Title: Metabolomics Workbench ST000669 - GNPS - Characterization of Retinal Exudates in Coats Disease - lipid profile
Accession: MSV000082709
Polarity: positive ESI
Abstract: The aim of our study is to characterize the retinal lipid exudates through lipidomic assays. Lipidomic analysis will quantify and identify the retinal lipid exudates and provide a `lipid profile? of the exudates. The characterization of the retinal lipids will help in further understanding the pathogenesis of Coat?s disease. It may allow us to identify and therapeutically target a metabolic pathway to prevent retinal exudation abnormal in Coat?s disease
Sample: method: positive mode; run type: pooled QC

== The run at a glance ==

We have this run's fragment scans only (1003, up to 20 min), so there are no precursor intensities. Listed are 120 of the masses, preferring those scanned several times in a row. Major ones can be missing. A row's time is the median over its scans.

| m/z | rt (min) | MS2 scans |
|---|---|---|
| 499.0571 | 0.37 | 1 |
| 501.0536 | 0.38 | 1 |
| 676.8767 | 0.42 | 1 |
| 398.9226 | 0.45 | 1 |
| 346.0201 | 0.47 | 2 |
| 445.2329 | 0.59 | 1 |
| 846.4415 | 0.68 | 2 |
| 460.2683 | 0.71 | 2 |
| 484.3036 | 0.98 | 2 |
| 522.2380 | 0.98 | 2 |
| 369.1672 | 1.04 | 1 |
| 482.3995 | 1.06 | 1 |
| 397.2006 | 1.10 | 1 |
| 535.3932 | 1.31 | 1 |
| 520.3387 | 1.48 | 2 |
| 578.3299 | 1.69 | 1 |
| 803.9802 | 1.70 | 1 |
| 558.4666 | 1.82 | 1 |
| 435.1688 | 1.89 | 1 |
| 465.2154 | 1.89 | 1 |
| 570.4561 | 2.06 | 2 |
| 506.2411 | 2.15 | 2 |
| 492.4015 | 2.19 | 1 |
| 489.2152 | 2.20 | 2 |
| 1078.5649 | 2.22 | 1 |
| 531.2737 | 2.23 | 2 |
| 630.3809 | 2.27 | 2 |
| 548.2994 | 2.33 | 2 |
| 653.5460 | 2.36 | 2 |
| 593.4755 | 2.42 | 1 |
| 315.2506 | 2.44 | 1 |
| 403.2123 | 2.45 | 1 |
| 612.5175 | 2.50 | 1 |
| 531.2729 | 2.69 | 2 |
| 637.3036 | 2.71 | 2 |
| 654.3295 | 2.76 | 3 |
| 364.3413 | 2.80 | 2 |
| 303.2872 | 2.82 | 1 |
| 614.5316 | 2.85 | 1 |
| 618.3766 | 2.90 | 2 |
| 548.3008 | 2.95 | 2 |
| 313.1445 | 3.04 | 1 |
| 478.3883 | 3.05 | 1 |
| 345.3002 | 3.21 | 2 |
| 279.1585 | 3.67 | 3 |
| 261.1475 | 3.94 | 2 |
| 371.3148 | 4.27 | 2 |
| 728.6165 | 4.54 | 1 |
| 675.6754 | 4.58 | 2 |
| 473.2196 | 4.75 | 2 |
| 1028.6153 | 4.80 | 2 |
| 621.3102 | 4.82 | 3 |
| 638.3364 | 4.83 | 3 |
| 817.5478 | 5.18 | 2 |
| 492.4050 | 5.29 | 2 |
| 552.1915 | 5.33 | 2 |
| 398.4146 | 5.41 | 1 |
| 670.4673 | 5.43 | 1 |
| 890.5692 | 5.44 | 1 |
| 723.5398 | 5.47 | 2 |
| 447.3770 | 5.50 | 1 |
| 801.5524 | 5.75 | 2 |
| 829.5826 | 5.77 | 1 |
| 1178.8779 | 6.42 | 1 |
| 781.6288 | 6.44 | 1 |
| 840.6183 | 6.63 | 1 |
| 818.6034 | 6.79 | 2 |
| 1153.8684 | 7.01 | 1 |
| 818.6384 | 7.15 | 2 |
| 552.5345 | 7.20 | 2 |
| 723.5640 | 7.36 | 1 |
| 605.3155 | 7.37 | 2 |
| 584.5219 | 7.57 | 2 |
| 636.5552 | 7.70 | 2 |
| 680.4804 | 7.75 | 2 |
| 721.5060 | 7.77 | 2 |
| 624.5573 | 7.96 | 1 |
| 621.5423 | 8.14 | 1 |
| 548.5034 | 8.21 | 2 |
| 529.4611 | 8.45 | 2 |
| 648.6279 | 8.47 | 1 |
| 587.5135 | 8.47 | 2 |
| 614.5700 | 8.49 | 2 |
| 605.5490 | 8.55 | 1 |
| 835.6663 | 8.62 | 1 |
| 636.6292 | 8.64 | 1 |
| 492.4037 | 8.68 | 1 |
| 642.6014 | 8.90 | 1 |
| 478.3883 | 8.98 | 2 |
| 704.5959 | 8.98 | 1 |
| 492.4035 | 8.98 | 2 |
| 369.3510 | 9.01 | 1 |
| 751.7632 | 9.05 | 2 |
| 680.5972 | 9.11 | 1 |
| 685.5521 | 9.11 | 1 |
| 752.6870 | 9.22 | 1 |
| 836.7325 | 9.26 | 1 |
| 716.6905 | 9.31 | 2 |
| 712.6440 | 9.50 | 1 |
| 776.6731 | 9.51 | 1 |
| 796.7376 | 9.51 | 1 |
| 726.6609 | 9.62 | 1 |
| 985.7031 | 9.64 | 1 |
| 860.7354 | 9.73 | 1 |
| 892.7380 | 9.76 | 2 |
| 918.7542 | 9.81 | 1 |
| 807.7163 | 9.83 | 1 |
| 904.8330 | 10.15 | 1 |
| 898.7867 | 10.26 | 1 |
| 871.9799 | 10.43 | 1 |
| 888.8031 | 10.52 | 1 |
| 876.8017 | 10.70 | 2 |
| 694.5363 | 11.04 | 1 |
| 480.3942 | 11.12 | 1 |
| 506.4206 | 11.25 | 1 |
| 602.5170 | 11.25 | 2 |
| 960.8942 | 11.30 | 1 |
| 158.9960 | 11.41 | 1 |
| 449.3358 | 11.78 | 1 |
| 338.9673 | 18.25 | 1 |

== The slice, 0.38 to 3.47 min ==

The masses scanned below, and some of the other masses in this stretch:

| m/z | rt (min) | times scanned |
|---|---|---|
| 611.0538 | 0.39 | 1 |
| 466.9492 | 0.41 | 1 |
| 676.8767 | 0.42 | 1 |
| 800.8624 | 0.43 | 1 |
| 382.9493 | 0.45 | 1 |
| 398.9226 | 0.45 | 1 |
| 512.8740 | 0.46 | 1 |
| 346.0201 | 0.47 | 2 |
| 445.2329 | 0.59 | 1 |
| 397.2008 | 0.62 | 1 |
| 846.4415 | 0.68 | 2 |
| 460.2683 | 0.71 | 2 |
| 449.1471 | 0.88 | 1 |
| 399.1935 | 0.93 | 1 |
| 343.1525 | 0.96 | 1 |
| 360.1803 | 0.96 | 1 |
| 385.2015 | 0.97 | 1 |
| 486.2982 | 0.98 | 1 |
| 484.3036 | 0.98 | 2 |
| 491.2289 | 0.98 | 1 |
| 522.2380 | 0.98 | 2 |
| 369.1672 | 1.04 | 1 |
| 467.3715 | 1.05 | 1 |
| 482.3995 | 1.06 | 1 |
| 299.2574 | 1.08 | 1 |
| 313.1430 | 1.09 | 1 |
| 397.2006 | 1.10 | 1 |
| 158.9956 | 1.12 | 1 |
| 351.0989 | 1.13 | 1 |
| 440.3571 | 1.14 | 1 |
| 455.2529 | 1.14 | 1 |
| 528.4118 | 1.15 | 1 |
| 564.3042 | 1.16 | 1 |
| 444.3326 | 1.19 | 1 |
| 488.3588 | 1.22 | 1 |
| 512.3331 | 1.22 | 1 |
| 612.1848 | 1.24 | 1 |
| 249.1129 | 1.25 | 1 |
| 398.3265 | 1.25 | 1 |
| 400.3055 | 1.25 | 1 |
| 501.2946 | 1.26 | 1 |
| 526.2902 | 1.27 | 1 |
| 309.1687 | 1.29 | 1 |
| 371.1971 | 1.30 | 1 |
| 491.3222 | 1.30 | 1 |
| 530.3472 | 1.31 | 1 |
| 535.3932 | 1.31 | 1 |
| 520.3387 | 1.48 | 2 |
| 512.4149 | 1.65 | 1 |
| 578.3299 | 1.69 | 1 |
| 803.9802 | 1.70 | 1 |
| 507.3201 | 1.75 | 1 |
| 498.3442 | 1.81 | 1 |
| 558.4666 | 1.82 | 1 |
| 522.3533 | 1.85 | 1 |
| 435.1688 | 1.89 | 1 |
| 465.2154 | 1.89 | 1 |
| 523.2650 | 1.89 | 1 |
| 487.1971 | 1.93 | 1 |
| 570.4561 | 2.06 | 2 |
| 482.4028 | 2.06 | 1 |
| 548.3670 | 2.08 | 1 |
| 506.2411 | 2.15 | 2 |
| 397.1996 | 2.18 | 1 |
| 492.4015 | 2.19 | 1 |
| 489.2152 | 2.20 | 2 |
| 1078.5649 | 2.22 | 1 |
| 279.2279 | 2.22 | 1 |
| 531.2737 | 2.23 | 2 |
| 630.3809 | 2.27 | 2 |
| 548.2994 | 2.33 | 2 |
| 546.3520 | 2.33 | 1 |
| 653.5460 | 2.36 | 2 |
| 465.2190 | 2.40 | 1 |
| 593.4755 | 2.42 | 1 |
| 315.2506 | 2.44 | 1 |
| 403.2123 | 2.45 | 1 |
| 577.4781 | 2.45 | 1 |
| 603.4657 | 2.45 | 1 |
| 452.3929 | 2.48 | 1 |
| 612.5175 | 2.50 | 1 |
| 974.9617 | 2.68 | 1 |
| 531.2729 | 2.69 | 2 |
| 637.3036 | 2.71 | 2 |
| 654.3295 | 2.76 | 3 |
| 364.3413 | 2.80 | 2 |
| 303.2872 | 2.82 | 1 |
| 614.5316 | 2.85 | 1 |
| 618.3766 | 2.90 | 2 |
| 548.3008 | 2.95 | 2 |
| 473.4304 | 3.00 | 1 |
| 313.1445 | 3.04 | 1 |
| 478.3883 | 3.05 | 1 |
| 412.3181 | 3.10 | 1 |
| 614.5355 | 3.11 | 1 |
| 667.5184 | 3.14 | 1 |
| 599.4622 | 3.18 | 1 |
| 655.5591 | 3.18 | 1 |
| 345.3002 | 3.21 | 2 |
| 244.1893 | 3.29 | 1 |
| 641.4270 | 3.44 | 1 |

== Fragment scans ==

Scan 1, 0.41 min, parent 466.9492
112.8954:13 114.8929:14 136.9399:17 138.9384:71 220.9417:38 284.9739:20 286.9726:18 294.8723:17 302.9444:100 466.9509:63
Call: Reads as inorganic or metal-containing ion. Estimated probability 0.80.

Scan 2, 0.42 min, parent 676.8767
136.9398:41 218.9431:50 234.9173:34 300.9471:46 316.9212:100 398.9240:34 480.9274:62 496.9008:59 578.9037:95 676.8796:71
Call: Reads as inorganic or metal-containing ion. Estimated probability 0.80.

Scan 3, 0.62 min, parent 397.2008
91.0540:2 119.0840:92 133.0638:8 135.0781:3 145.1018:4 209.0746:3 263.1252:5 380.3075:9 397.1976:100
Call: Composition C24H29O5+; not identified further. A better scan would help confirm this.

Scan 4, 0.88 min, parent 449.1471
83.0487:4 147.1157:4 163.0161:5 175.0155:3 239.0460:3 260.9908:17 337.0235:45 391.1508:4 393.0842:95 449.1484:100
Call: Precursor loses C4H8 to 393.0842. Best ion formula, uncertain: C19H31O8P2+. A better scan would help confirm this. Estimated probability 0.54.
Possible structures for C19H30O8P2 [M+H]+ (probability):
- CC(C)(C)c1ccc(OP2(=O)OCC3(COP(=O)(O)OC3)CO2)c(C(C)(C)C)c1, p=0.23
- none of these, p=0.77

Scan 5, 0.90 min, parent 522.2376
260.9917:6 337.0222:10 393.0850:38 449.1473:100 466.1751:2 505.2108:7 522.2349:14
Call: Candidate ion formulas, none certain: C23H40NO10S+, score 0.49. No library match.

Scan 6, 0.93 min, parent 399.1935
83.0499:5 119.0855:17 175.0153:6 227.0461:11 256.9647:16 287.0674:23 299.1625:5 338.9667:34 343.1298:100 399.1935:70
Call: Precursor loses C4H8 to 343.1298. Low-mass fragments fit 119.0855 C9H11+, 83.0499 C5H7O+. Formula: undetermined. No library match.

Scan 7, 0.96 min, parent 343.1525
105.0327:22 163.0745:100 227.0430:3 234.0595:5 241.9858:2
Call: [M+H]+ of C20H22O5; best candidate, uncertain: Di(propylene glycol) dibenzoate, CC(COCC(C)OC(=O)c1ccccc1)OC(=O)c1ccccc1. Estimated probability 0.68. Class: Benzene and substituted derivatives.
Possible structures for C20H22O5 [M+H]+ (probability):
- Di(propylene glycol) dibenzoate, CC(COCC(C)OC(=O)c1ccccc1)OC(=O)c1ccccc1, p=0.68
- 2-(2-benzoyloxypropoxy)propyl benzoate, CC(COC(=O)c1ccccc1)OCC(C)OC(=O)c1ccccc1, p=0.09
- 3-(3-benzoyloxypropoxy)propyl benzoate, O=C(OCCCOCCCOC(=O)c1ccccc1)c1ccccc1, p=0.08
- 2-(1-benzoyloxypropan-2-yloxy)propyl benzoate, CC(COC(=O)c1ccccc1)OC(C)COC(=O)c1ccccc1, p=0.08
- none of these, p=0.07

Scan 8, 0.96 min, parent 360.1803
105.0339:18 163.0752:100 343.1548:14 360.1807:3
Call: Appears at about the same time as scan 7, and together they fit one molecule, C20H22O5, as [M+H]+ there and [M+NH4]+ here. Precursor loses NH3 to 343.1548. [M+NH4]+ of C20H22O5; a weak lead is Di(propylene glycol) dibenzoate, CC(COCC(C)OC(=O)c1ccccc1)OC(=O)c1ccccc1 or something close to it. Estimated probability 0.58.
Possible structures for C20H22O5 [M+NH4]+ (probability):
- Di(propylene glycol) dibenzoate, CC(COCC(C)OC(=O)c1ccccc1)OC(=O)c1ccccc1, p=0.40
- 3-(3-benzoyloxypropoxy)propyl benzoate, O=C(OCCCOCCCOC(=O)c1ccccc1)c1ccccc1, p=0.08
- 2-(2-benzoyloxypropoxy)propyl benzoate, CC(COC(=O)c1ccccc1)OCC(C)OC(=O)c1ccccc1, p=0.04
- 2-(1-benzoyloxypropan-2-yloxy)propyl benzoate, CC(COC(=O)c1ccccc1)OC(C)COC(=O)c1ccccc1, p=0.03
- none of these, p=0.45

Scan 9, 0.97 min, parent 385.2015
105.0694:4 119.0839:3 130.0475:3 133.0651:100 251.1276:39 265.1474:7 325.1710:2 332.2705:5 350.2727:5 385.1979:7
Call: Candidate ion formulas, none certain: C24H25N4O+, score 0.32. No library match.

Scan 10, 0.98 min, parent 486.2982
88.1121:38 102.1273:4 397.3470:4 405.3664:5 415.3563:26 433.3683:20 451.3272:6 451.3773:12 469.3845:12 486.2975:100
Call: Low-mass fragments fit 102.1273 C6H16N+, 88.1121 C5H14N+. Formula: undetermined. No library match.

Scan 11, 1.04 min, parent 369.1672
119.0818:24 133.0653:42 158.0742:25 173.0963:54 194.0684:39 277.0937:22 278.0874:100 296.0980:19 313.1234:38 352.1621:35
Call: Best ion formula, uncertain: C20H26NaO5+.

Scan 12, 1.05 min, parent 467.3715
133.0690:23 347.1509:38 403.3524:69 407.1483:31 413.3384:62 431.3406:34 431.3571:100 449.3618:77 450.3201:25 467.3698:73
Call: Precursor loses H2O to 449.3618, 3 H2O to 413.3384. Formula: undetermined. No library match.

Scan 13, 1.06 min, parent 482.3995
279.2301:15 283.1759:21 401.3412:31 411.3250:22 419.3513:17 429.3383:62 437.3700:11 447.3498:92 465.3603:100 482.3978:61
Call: Candidate ion formulas, none certain: C32H52NO2+, score 0.70. If right, neutral C32H51NO2, [M+H]+. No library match.

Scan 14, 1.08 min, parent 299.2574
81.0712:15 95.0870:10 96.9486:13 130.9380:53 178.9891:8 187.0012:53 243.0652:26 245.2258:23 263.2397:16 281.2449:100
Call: Precursor loses 3 H2O to 245.2258. Formula: undetermined. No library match.

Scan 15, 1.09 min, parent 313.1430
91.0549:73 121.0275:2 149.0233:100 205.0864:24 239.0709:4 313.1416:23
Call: Likely Benzyl butyl phthalate, CCCCOC(=O)c1ccccc1C(=O)OCc1ccccc1 or a close isomer (C19H20O4, [M+H]+). Estimated probability 0.81.
Possible structures for C19H20O4 [M+H]+ (probability):
- Benzyl butyl phthalate, CCCCOC(=O)c1ccccc1C(=O)OCc1ccccc1, p=0.45
- none of these, p=0.55

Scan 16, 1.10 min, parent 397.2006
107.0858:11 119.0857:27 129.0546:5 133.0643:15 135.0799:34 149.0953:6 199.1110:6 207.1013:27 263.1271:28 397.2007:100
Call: Best ion formula, uncertain: C24H29O5+. Estimated probability 0.58.
Possible structures for C24H30O6 [M+H-H2O]+ (probability):
- Dimethyldibenzylidene sorbitol, Cc1ccc(C2OC3COC(c4ccc(C)c(C)c4)OC3C(C(O)CO)O2)cc1C, p=0.10
- Cc1cc(C)cc(C2OC3COC(c4cc(C)cc(C)c4)OC3C(C(O)CO)O2)c1, p=0.03
- none of these, p=0.87

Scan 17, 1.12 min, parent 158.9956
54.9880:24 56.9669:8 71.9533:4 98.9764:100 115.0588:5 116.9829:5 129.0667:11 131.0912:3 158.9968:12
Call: Reads as inorganic or metal-containing ion. Estimated probability 0.80.

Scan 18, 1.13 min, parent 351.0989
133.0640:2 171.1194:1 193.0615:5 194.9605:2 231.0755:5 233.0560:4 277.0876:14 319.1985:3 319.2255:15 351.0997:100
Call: Elutes with scan 15, and together they fit one molecule, C19H20O4, as [M+H]+ there and [M+K]+ here. So this ion is probably C19H20KO4+.

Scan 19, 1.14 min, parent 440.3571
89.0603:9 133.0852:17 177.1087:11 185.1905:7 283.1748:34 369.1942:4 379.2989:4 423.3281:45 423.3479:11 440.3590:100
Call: Best ion formula, uncertain: C22H50NO7+. A better scan would help confirm this.

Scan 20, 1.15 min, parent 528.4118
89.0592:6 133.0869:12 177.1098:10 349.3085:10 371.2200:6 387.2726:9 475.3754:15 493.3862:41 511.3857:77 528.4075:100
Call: Precursor loses NH3 to 511.3857. [M+NH4]+ of C26H54O9; a weak lead is CCCCCCCCCCOCCOCCOCCOCCOCCOCCOCCOCCO or something close to it. Estimated probability 0.65.

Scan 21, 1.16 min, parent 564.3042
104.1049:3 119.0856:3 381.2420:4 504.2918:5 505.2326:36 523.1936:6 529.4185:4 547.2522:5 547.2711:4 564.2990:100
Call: Precursor loses C3H9N to 505.2326. Low-mass fragments fit 119.0856 C9H11+. Formula: undetermined. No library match.

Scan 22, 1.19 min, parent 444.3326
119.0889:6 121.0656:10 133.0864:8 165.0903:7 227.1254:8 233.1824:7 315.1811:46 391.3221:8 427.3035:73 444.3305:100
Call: [M+NH4]+ of C24H42O6, probably CC(C)(C)CC(C)(C)c1ccc(OCCOCCOCCOCCOCCO)cc1. Estimated probability 0.71. Class: Benzene and substituted derivatives.
Possible structures for C24H42O6 [M+NH4]+ (probability):
- CC(C)(C)CC(C)(C)c1ccc(OCCOCCOCCOCCOCCO)cc1, p=0.71
- CCCCCC(C)(C)c1ccc(OCCOCCOCCOCCOCCO)cc1, p=0.05
- none of these, p=0.24

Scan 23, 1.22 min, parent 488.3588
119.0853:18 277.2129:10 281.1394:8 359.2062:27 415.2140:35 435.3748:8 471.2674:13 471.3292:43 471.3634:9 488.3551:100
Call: [M+NH4]+ of C26H46O7, probably CC(C)(C)CC(C)(C)c1ccc(OCCOCCOCCOCCOCCOCCO)cc1. Estimated probability 0.75. Class: Benzene and substituted derivatives.
Possible structures for C26H46O7 [M+NH4]+ (probability):
- CC(C)(C)CC(C)(C)c1ccc(OCCOCCOCCOCCOCCOCCO)cc1, p=0.75
- none of these, p=0.25

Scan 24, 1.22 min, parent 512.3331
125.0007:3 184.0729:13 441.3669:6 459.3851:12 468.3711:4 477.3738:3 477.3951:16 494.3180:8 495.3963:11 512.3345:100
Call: Composition C24H51NO8P+; not identified further. A better scan would help confirm this.

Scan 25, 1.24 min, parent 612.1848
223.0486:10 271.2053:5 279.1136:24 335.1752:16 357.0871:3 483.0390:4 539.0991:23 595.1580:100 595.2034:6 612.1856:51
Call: Precursor loses NH3 to 595.1580. Candidate ion formulas, none certain: C22H34N3O17+, score 0.51. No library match.

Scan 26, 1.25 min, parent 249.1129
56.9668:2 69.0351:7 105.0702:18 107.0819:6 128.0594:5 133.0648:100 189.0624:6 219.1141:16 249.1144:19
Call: Low-mass fragments fit 105.0702 C8H9+. Candidate ion formulas, none certain: C14H17O4+, score 0.53. If right, neutral C14H16O4, [M+H]+. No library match.

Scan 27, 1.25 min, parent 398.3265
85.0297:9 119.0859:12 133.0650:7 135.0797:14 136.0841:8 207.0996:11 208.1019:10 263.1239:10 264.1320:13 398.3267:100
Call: Low-mass fragments fit 119.0859 C9H11+. Formula: undetermined. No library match.

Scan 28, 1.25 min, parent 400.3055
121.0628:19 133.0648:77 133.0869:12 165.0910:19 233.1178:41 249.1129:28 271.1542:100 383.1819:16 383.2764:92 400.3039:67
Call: [M+NH4]+ of C22H38O5; best candidate, uncertain: Triton X-45(n=4), CC(C)(C)CC(C)(C)c1ccc(OCCOCCOCCOCCO)cc1. Estimated probability 0.64. Class: Benzene and substituted derivatives. A better scan would help confirm this.
Possible structures for C22H38O5 [M+NH4]+ (probability):
- Triton X-45(n=4), CC(C)(C)CC(C)(C)c1ccc(OCCOCCOCCOCCO)cc1, p=0.64
- CCCCCC(C)(C)c1ccc(OCCOCCOCCOCCO)cc1, p=0.03
- none of these, p=0.33

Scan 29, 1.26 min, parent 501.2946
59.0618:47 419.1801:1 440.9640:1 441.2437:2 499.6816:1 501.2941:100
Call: Best ion formula, uncertain: C28H41N2O6+. Another ion of the same compound would help confirm this.

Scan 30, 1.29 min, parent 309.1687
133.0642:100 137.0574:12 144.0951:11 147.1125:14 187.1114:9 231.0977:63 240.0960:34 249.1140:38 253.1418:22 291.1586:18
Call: Precursor loses H2O to 291.1586. Best ion formula, uncertain: C17H25O5+. A better scan would help confirm this.

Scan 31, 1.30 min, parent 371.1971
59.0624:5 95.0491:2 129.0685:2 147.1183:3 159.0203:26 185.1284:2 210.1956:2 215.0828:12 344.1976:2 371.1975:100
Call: Reads as metal adduct ion. Estimated probability 0.51.

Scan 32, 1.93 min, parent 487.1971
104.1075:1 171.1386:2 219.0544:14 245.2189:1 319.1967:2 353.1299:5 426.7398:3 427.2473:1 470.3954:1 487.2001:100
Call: Low-mass fragments fit 171.1386 C10H19O2+, 104.1075 C5H14NO+. Formula: undetermined. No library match.

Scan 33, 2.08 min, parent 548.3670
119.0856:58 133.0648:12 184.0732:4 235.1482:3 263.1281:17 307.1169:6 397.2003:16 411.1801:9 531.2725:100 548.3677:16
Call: Composition C28H55NO7P+; not identified further.

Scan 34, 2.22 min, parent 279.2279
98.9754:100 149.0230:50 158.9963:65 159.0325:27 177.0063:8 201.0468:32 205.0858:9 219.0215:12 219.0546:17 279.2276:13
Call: Best ion formula, uncertain: C16H32NaO2+. Another ion of the same compound would help confirm this. Much of the strong signal is not assigned to this ion.

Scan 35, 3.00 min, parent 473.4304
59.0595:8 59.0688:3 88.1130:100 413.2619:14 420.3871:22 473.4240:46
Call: Low-mass fragments fit 88.1130 C5H14N+, 59.0595 C2H7N2+. Candidate ion formulas, none certain: C27H57N2O4+, score 0.09. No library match.

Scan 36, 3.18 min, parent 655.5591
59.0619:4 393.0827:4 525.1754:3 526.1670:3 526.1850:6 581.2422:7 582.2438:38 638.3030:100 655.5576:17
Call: Best ion formula, uncertain: C38H75N2O6+. Another ion of the same compound would help confirm this. Much of the strong signal is not assigned to this ion.

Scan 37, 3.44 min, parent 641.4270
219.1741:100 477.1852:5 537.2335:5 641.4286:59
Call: Candidate ion formulas, none certain: C35H61O10+, score 0.16. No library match.

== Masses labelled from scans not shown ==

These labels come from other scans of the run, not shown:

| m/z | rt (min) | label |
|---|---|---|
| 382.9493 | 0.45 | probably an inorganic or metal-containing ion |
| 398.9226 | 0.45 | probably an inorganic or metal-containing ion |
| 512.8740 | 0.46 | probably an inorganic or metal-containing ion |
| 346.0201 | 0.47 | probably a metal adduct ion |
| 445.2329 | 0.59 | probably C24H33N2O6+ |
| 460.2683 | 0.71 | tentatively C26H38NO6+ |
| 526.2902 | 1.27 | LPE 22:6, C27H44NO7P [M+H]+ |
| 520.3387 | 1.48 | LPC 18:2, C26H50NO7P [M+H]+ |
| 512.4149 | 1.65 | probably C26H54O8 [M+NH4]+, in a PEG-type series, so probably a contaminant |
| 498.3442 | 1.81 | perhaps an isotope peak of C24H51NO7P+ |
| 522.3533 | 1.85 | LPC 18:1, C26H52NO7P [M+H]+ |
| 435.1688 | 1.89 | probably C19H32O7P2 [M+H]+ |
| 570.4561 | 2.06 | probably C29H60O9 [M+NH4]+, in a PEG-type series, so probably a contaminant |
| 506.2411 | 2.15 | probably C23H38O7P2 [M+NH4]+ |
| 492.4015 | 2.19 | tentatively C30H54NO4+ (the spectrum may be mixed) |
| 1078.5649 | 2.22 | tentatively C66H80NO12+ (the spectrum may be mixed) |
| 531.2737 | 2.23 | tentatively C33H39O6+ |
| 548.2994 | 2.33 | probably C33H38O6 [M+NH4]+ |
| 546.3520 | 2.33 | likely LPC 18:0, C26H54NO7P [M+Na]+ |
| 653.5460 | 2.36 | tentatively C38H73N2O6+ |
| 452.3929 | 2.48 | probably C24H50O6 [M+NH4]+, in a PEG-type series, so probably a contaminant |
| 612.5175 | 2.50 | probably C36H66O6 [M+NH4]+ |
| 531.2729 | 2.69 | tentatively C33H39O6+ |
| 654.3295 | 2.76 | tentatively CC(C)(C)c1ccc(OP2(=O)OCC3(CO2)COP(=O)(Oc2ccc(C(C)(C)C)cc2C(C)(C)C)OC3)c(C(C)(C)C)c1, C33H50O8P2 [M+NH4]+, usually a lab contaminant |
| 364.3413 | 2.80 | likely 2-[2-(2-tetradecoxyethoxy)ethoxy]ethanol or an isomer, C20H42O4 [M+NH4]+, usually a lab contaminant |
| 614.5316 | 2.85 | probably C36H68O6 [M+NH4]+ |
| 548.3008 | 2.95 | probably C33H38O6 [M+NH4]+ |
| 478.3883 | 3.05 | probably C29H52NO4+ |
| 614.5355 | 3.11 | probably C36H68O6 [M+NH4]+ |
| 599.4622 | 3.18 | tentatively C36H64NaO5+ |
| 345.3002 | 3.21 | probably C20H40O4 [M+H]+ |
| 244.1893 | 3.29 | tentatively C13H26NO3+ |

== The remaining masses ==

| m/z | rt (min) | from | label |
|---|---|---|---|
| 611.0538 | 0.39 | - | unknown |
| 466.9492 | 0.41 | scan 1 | probably an inorganic or metal-containing ion |
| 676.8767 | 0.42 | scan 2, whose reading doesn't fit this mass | unknown |
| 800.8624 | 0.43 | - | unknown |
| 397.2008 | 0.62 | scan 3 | probably C24H29O5+ |
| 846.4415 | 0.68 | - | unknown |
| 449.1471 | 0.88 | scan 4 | tentatively C19H31O8P2+ |
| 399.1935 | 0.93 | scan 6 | unknown |
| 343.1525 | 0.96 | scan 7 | tentatively Di(propylene glycol) dibenzoate, C20H22O5 [M+H]+, usually a lab contaminant |
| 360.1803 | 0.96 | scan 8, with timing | probably [M+NH4]+ of the molecule that gives 343.1525 (tentatively Di(propylene glycol) dibenzoate), usually a lab contaminant |
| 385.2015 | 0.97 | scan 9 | unknown |
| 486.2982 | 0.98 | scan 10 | unknown |
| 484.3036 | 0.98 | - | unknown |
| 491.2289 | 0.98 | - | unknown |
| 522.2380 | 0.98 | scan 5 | unknown |
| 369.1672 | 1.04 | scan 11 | tentatively C20H26NaO5+ |
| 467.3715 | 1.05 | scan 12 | unknown |
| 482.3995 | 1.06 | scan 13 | unknown |
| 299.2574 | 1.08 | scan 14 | unknown |
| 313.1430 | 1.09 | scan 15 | likely Benzyl butyl phthalate or an isomer, C19H20O4 [M+H]+, usually a lab contaminant |
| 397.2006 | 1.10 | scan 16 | tentatively C24H29O5+ |
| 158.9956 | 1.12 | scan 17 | probably an inorganic or metal-containing ion |
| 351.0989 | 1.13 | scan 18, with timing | probably [M+K]+ of the molecule that gives 313.1430 (likely Benzyl butyl phthalate or an isomer), usually a lab contaminant |
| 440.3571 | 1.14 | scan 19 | tentatively C22H50NO7+ |
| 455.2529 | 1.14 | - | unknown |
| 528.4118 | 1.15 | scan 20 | tentatively CCCCCCCCCCOCCOCCOCCOCCOCCOCCOCCOCCO or an isomer, C26H54O9 [M+NH4]+, usually a lab contaminant |
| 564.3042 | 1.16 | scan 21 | unknown |
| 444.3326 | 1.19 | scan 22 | likely CC(C)(C)CC(C)(C)c1ccc(OCCOCCOCCOCCOCCO)cc1, C24H42O6 [M+NH4]+, usually a lab contaminant |
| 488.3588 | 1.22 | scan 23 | likely CC(C)(C)CC(C)(C)c1ccc(OCCOCCOCCOCCOCCOCCO)cc1, C26H46O7 [M+NH4]+, usually a lab contaminant |
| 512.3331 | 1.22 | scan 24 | probably C24H51NO8P+ |
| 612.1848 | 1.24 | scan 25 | unknown |
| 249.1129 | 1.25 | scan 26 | unknown |
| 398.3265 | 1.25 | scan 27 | unknown |
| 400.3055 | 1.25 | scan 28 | tentatively Triton X-45(n=4), C22H38O5 [M+NH4]+, usually a lab contaminant |
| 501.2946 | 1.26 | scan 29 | tentatively C28H41N2O6+ |
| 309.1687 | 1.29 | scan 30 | tentatively C17H25O5+ |
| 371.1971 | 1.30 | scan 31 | probably a metal adduct ion |
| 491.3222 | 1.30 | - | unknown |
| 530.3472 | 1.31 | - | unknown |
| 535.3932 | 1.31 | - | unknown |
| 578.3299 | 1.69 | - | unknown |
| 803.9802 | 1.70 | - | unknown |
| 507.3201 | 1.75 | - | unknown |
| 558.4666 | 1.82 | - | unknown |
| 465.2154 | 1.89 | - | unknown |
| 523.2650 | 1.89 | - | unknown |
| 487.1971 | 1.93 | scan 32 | unknown |
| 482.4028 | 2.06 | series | probably an ethoxylated polymer, one of a series 44.026 Da apart in neutral mass |
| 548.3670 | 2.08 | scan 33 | probably C28H55NO7P+ |
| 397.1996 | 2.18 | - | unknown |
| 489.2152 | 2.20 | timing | probably [M+H]+ of the molecule that gives 506.2411 (C23H38O7P2) |
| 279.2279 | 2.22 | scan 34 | tentatively C16H32NaO2+ (the spectrum may be mixed) |
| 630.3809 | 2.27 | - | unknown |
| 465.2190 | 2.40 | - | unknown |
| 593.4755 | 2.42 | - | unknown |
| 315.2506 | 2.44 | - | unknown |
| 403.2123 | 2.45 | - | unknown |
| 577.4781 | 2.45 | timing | probably [M+H-H2O]+ of the molecule that gives 612.5175 (C36H66O6) |
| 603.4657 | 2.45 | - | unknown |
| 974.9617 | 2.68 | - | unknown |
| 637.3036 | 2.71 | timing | probably [M+H]+ of the molecule that gives 654.3295 (C33H50O8P2), usually a lab contaminant |
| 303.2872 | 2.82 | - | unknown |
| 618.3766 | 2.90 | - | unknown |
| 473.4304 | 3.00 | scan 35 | unknown |
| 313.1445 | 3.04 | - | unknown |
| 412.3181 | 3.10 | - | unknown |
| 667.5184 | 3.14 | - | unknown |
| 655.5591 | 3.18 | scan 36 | tentatively C38H75N2O6+ (the spectrum may be mixed) |
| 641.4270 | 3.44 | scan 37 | unknown |

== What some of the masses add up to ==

- At 0.96 min, 2 masses probably come from one molecule, tentatively Di(propylene glycol) dibenzoate (C20H22O5), usually a lab contaminant: 343.1525 [M+H]+ and 360.1803 [M+NH4]+.
- At 1.09 min, 2 masses probably come from one molecule, likely Benzyl butyl phthalate or an isomer (C19H20O4), usually a lab contaminant: 313.1430 [M+H]+ and 351.0989 [M+K]+.
- At 2.15 min, 2 masses probably come from one molecule, C23H38O7P2: 506.2411 [M+NH4]+ and 489.2152 [M+H]+.
- At 2.50 min, 2 masses probably come from one molecule, C36H66O6: 612.5175 [M+NH4]+ and 577.4781 [M+H-H2O]+.
- At 2.76 min, 2 masses probably come from one molecule, tentatively CC(C)(C)c1ccc(OP2(=O)OCC3(CO2)COP(=O)(Oc2ccc(C(C)(C)C)cc2C(C)(C)C)OC3)c(C(C)(C)C)c1 (C33H50O8P2), usually a lab contaminant: 654.3295 [M+NH4]+ and 637.3036 [M+H]+.